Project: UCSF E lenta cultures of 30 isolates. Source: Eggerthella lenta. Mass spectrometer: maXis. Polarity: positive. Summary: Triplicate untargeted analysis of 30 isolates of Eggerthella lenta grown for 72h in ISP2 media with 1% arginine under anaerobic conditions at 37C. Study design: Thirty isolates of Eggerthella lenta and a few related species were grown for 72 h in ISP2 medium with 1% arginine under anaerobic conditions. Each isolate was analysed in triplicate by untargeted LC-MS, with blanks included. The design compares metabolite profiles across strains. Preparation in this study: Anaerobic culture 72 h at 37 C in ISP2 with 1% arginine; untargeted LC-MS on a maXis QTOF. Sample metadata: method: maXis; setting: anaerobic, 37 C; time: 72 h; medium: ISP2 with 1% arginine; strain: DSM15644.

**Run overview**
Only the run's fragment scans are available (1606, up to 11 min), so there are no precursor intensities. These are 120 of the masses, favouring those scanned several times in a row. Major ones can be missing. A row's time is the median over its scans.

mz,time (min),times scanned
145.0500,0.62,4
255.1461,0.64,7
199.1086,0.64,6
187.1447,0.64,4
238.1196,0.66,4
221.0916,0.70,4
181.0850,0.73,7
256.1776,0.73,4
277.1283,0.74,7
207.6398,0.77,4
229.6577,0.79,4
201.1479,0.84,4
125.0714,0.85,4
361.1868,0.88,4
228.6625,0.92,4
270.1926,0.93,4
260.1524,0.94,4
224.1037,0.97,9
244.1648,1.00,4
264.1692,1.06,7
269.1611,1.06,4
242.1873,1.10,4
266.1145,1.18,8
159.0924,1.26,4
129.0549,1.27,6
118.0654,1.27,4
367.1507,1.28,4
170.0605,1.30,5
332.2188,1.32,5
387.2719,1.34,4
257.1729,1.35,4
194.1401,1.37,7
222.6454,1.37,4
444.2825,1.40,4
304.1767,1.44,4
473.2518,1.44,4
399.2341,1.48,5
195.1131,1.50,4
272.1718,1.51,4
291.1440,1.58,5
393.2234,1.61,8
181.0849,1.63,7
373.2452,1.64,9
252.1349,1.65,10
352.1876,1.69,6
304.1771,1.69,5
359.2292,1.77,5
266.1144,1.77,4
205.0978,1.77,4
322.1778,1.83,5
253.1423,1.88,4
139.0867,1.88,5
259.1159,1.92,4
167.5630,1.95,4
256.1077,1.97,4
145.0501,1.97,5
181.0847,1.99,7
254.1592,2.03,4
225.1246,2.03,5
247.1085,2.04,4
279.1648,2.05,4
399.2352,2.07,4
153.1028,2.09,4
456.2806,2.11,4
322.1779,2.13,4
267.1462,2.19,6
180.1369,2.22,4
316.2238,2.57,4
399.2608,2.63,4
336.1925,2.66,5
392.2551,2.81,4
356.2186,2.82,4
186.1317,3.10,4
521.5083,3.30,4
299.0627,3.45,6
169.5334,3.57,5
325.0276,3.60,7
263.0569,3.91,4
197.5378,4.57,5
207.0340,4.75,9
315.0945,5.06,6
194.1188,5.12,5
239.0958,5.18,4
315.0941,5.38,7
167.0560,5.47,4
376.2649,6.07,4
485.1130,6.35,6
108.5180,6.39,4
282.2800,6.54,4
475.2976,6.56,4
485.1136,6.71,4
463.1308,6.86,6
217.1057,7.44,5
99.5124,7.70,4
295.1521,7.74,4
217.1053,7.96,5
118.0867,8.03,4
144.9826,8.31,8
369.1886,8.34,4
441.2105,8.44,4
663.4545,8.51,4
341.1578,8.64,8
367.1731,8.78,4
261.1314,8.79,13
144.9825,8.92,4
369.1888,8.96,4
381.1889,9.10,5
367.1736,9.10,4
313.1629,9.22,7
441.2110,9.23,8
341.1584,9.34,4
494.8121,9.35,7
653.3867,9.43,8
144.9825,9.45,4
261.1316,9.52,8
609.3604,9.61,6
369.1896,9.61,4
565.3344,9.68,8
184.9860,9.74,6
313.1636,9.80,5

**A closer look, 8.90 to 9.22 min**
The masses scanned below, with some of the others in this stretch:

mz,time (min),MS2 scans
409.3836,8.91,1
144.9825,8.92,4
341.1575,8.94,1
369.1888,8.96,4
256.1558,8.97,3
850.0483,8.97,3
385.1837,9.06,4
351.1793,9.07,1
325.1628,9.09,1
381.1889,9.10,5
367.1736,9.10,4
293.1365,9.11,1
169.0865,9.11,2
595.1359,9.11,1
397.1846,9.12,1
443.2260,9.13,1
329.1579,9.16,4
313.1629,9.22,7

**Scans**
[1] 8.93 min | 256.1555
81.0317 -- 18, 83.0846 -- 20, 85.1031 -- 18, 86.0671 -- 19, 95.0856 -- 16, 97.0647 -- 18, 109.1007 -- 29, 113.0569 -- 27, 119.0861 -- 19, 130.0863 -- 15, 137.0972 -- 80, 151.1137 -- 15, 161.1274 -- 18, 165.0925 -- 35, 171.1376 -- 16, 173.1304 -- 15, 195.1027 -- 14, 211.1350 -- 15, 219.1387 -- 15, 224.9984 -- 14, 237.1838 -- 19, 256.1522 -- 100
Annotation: Losses from the precursor: CH3NO to 211.1350, C3H9NO2 to 165.0925. By mass alone: 137.0972 C9H13O+, 119.0861 C9H11+, 109.1007 C8H13+, 95.0856 C7H11+.

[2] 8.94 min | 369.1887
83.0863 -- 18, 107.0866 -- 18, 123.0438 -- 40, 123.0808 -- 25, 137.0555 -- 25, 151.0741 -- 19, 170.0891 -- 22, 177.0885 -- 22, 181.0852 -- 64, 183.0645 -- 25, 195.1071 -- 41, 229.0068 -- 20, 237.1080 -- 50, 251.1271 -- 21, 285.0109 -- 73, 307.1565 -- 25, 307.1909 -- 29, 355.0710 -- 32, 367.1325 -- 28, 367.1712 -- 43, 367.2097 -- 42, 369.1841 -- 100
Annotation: By mass alone: 107.0866 C8H11+, 83.0863 C6H11+.

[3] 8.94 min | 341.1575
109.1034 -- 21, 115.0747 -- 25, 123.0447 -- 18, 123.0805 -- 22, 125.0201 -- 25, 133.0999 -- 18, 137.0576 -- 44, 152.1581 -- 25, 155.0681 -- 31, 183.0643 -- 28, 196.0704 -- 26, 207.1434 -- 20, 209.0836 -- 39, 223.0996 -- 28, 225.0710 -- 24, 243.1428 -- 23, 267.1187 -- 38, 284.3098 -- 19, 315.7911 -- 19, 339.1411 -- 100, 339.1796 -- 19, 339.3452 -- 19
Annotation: Tentative composition C16H22N4NaO3+. This ion alone may not settle the call. Estimated probability 0.50.
Assigned peaks: 209.0836: C14H11NO+•; 196.0704: C6H11N3NaO3+; 183.0643: C8H8N4Na+; 155.0681: C6H12NaO3+; 137.0576: C6H10NaO2+; 123.0805: C8H11O+; 123.0447: C7H7O2+; 115.0747: C6H11O2+

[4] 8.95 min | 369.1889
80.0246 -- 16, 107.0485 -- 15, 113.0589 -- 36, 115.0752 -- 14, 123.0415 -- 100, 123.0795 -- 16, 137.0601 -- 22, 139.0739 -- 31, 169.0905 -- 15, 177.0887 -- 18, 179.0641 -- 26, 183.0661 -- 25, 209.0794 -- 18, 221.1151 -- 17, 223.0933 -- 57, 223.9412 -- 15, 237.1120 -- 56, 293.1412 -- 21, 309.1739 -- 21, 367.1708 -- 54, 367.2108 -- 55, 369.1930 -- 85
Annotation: Tentative composition C19H29O7+. This spectrum alone may not be enough to confirm it. Much of the strong signal is not assigned to this ion.

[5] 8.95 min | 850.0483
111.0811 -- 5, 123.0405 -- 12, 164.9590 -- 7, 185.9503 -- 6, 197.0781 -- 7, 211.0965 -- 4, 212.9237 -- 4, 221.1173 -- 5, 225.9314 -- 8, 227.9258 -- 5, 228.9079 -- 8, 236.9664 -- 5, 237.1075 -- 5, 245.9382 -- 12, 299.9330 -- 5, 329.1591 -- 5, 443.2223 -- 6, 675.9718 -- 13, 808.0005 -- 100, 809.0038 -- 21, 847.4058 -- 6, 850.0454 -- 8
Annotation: Losses from the precursor: C3H6 to 808.0005. By mass alone: 111.0811 C7H11O+.

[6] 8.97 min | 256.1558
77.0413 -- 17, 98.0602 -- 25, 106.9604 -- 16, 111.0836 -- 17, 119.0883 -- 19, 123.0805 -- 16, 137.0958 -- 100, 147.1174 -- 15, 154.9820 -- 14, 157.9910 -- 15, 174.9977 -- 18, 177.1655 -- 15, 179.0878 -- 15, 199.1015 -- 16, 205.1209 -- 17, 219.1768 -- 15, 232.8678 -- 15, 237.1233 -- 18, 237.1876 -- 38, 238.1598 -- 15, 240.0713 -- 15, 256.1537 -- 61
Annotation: Tentative composition C13H22NO4+. A better scan would help confirm this.

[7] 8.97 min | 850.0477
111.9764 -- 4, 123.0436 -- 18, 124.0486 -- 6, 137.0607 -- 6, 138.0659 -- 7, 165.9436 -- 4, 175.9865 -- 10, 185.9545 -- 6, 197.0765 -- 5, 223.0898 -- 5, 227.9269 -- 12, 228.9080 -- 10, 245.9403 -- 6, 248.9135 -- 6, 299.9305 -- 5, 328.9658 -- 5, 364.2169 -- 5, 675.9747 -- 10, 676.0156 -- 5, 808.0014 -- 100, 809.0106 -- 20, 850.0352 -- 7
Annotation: Losses from the precursor: C3H6 to 808.0014. By mass alone: 138.0659 C6H8N3O+, 137.0607 C8H9O2+.

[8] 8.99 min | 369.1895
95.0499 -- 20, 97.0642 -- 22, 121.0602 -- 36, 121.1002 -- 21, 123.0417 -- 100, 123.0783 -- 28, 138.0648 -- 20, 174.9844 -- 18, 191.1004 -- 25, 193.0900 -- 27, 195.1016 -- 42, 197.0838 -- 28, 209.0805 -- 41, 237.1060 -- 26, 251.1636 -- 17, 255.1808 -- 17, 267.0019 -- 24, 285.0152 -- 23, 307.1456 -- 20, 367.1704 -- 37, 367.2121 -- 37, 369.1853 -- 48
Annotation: Tentative composition C19H29O7+. This spectrum alone may not be enough to confirm it. Much of the strong signal is not assigned to this ion.

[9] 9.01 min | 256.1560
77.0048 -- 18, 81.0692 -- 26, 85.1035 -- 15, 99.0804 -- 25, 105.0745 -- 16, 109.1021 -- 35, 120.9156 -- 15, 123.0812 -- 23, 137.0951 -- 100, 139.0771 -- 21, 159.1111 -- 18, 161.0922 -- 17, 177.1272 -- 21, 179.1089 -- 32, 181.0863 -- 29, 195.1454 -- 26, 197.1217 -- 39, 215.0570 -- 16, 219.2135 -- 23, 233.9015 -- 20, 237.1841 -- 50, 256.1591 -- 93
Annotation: By mass alone: 123.0812 C8H11O+, 109.1021 C8H13+.

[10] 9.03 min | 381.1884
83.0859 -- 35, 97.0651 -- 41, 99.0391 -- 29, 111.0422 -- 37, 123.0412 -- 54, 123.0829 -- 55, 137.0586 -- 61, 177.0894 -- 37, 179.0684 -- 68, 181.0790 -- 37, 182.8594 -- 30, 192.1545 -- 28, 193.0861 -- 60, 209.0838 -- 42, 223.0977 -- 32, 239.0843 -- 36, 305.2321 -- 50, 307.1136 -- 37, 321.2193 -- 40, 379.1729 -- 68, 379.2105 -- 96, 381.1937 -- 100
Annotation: By mass alone: 83.0859 C6H11+.

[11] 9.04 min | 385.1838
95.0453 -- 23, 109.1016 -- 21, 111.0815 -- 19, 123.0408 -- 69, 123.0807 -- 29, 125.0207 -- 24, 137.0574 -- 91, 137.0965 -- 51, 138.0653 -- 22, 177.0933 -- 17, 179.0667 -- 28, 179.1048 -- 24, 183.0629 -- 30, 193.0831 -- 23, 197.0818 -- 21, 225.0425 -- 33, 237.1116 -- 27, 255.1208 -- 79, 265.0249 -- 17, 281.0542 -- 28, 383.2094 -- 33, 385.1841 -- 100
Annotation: Tentative composition C19H29O8+. A better scan would help confirm this. Much of the strong signal is not assigned to this ion.

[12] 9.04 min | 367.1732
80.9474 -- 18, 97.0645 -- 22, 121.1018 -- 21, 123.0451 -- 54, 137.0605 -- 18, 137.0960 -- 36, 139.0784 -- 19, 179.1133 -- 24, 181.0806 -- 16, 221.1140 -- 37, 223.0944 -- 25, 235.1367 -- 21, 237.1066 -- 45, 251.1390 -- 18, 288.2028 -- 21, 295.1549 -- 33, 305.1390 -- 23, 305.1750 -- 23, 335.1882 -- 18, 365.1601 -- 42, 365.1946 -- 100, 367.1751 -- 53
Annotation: Losses from the precursor: C6H10O4 to 221.1140. By mass alone: 123.0451 C7H7O2+, 121.1018 C9H13+.

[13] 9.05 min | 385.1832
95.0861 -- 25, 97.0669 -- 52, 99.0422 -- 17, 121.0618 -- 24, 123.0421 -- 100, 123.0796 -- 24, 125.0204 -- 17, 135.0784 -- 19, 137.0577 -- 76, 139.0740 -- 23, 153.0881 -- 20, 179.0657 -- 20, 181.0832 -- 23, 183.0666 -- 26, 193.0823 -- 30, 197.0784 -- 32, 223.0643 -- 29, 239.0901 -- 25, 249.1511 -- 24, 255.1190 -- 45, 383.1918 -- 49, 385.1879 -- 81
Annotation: By mass alone: 95.0861 C7H11+.

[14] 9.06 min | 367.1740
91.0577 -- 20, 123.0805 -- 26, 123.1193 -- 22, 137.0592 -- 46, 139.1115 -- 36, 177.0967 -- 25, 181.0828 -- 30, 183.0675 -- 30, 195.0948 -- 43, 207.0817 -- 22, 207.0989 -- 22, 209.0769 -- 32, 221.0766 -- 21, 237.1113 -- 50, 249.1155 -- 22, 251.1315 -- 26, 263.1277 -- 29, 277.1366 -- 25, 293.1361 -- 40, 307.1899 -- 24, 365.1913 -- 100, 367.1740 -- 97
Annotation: Tentative composition C19H27O7+. This ion alone may not settle the call. Much of the strong signal is not assigned to this ion.

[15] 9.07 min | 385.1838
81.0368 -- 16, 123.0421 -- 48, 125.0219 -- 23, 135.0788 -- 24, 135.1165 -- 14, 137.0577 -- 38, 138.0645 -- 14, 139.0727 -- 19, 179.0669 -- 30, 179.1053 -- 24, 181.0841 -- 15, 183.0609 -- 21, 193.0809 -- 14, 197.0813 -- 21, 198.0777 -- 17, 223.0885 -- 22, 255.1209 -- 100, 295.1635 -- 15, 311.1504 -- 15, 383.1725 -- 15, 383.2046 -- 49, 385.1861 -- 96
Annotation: Tentative composition C19H29O8+. A better scan would help confirm this. Much of the strong signal is not assigned to this ion.

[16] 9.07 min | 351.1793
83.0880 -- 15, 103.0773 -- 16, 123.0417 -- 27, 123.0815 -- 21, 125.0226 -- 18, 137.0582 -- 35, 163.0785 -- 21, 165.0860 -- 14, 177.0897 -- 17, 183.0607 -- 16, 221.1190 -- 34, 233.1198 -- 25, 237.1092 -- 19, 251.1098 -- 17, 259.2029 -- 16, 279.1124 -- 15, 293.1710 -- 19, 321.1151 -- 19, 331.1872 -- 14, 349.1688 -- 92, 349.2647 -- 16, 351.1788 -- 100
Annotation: Tentative composition C19H27O6+. This spectrum alone may not be enough to confirm it. Much of the strong signal is not assigned to this ion.

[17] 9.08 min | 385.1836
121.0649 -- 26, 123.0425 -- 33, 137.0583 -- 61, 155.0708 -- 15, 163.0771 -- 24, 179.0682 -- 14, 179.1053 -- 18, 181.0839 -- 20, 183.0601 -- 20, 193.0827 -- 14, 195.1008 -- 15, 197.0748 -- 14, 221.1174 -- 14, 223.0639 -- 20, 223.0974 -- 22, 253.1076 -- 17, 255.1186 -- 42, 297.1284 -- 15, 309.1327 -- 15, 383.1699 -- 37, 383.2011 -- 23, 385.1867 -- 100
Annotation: By mass alone: 155.0708 C8H11O3+.

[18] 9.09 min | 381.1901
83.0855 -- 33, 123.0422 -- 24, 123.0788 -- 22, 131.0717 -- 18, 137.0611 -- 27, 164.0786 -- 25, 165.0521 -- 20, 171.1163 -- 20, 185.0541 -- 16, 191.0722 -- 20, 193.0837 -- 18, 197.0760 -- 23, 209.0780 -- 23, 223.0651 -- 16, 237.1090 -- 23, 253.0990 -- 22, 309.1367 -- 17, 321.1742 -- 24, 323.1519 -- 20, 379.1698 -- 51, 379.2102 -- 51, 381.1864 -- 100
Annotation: By mass alone: 83.0855 C6H11+.

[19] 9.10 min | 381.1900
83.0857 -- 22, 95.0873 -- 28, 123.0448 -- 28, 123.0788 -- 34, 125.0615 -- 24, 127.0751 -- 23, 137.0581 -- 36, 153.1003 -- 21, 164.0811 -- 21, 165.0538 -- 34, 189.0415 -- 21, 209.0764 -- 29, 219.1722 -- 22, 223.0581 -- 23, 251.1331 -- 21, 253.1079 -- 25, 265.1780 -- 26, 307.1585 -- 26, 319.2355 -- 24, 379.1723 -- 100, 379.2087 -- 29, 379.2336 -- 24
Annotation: By mass alone: 123.0448 C7H7O2+, 83.0857 C6H11+.

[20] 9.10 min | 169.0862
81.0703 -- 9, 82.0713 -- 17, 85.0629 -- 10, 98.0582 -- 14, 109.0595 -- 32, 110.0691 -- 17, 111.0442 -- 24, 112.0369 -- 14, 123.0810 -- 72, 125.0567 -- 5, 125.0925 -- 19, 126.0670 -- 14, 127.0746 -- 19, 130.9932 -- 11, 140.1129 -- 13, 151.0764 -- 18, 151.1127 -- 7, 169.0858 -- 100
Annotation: Likely formula C9H12O3 ([M+H]+, ion C9H13O3+). Estimated probability 0.72.
Structure candidates for C9H12O3 [M+H]+, most likely first: 3-methyl-2-(3-oxobutyl)-2H-furan-5-one, CC(=O)CCC1OC(=O)C=C1C: 0.14; 3,4-dimethyl-3-prop-1-enyloxolane-2,5-dione, CC=CC1(C)C(=O)OC(=O)C1C: 0.05; Salinilactone E, CC(C)C(=O)C12CC1COC2=O: 0.05; something else: 0.76
Assigned peaks: 169.0858: C9H13O3+ precursor; 151.0764: C9H11O2+; 127.0746: C7H11O2+; 123.0810: C8H11O+; 111.0442: C6H7O2+; 81.0703: C6H9+

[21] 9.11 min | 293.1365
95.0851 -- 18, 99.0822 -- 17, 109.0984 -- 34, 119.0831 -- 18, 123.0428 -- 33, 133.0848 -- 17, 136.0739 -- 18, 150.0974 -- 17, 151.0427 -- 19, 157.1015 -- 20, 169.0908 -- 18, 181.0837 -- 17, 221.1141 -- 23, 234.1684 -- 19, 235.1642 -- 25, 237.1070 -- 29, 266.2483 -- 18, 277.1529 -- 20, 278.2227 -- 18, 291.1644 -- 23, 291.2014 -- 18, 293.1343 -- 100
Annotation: Tentative composition C14H22NaO5+.

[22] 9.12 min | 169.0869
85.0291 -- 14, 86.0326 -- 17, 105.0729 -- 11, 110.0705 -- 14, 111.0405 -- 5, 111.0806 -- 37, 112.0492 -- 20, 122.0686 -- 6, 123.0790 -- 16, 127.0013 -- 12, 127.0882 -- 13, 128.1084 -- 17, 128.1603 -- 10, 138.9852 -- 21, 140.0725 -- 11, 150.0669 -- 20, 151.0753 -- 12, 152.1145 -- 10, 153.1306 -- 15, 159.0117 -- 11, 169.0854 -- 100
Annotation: Likely formula C9H12O3 ([M+H]+, ion C9H13O3+).

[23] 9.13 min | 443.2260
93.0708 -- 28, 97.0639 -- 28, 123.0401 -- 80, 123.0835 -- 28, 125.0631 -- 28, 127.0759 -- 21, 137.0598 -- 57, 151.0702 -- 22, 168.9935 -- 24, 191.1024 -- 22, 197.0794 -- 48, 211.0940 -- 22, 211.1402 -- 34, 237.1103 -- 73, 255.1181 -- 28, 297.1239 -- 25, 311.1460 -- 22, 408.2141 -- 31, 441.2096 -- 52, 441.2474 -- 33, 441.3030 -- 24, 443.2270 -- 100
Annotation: By mass alone: 127.0759 C7H11O2+, 93.0708 C7H9+.

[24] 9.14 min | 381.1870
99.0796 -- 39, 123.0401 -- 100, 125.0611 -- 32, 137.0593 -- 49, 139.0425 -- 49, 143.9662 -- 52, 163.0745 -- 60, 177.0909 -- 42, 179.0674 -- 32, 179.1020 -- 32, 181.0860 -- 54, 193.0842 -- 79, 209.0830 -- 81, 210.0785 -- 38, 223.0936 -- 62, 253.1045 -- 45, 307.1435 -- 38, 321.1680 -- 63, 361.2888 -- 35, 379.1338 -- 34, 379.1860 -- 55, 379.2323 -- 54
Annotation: No annotation.

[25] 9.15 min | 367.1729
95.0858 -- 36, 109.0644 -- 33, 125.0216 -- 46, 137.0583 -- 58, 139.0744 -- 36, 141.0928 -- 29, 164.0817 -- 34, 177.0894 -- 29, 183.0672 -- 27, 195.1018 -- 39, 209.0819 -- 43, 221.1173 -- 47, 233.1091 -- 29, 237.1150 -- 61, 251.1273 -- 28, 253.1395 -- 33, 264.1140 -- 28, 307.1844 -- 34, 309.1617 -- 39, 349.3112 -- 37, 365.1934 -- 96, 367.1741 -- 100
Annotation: By mass alone: 95.0858 C7H11+.

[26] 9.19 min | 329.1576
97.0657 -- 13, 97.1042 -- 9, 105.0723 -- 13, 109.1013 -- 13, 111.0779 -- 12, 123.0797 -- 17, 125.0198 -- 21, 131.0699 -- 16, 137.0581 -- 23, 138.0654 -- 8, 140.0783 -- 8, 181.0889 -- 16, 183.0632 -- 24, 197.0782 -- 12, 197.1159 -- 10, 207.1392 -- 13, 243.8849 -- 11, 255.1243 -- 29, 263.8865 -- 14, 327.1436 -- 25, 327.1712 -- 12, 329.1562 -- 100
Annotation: Tentative composition C14H26NaO7+. This ion alone may not settle the call. Estimated probability 0.77.
Assigned peaks: 329.1562: C14H26NaO7+ precursor; 255.1243: C13H19O5+; 207.1392: C13H19O2+; 197.1159: C9H18NaO3+; 197.0782: C8H14NaO4+; 183.0632: C7H12NaO4+; 137.0581: C6H10NaO2+; 131.0699: C6H11O3+; 123.0797: C8H11O+; 111.0779: C5H12NaO+; 109.1013: C8H13+; 97.0657: C6H9O+

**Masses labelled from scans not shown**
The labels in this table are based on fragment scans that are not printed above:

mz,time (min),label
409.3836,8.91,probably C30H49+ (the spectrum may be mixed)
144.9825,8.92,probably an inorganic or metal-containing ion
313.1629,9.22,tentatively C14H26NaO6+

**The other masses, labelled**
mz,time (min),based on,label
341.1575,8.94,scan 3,tentatively C16H22N4NaO3+
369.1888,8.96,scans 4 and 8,tentatively C19H29O7+ (the spectrum may be mixed)
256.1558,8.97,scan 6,tentatively C13H22NO4+
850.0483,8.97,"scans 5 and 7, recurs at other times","unassigned (perhaps background, or a peak's tail)"
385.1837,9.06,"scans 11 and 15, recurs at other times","tentatively C19H29O8+ (the spectrum may be mixed) (perhaps background, or a peak's tail)"
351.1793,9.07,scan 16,tentatively C19H27O6+ (the spectrum may be mixed)
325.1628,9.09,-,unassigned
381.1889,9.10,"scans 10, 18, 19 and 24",unassigned
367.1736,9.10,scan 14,tentatively C19H27O7+ (the spectrum may be mixed)
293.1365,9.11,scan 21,tentatively C14H22NaO5+
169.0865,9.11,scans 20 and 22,probably C9H12O3 [M+H]+
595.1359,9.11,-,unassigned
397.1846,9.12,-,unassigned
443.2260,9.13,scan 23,unassigned
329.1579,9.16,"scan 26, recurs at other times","tentatively C14H26NaO7+ (perhaps background, or a peak's tail)"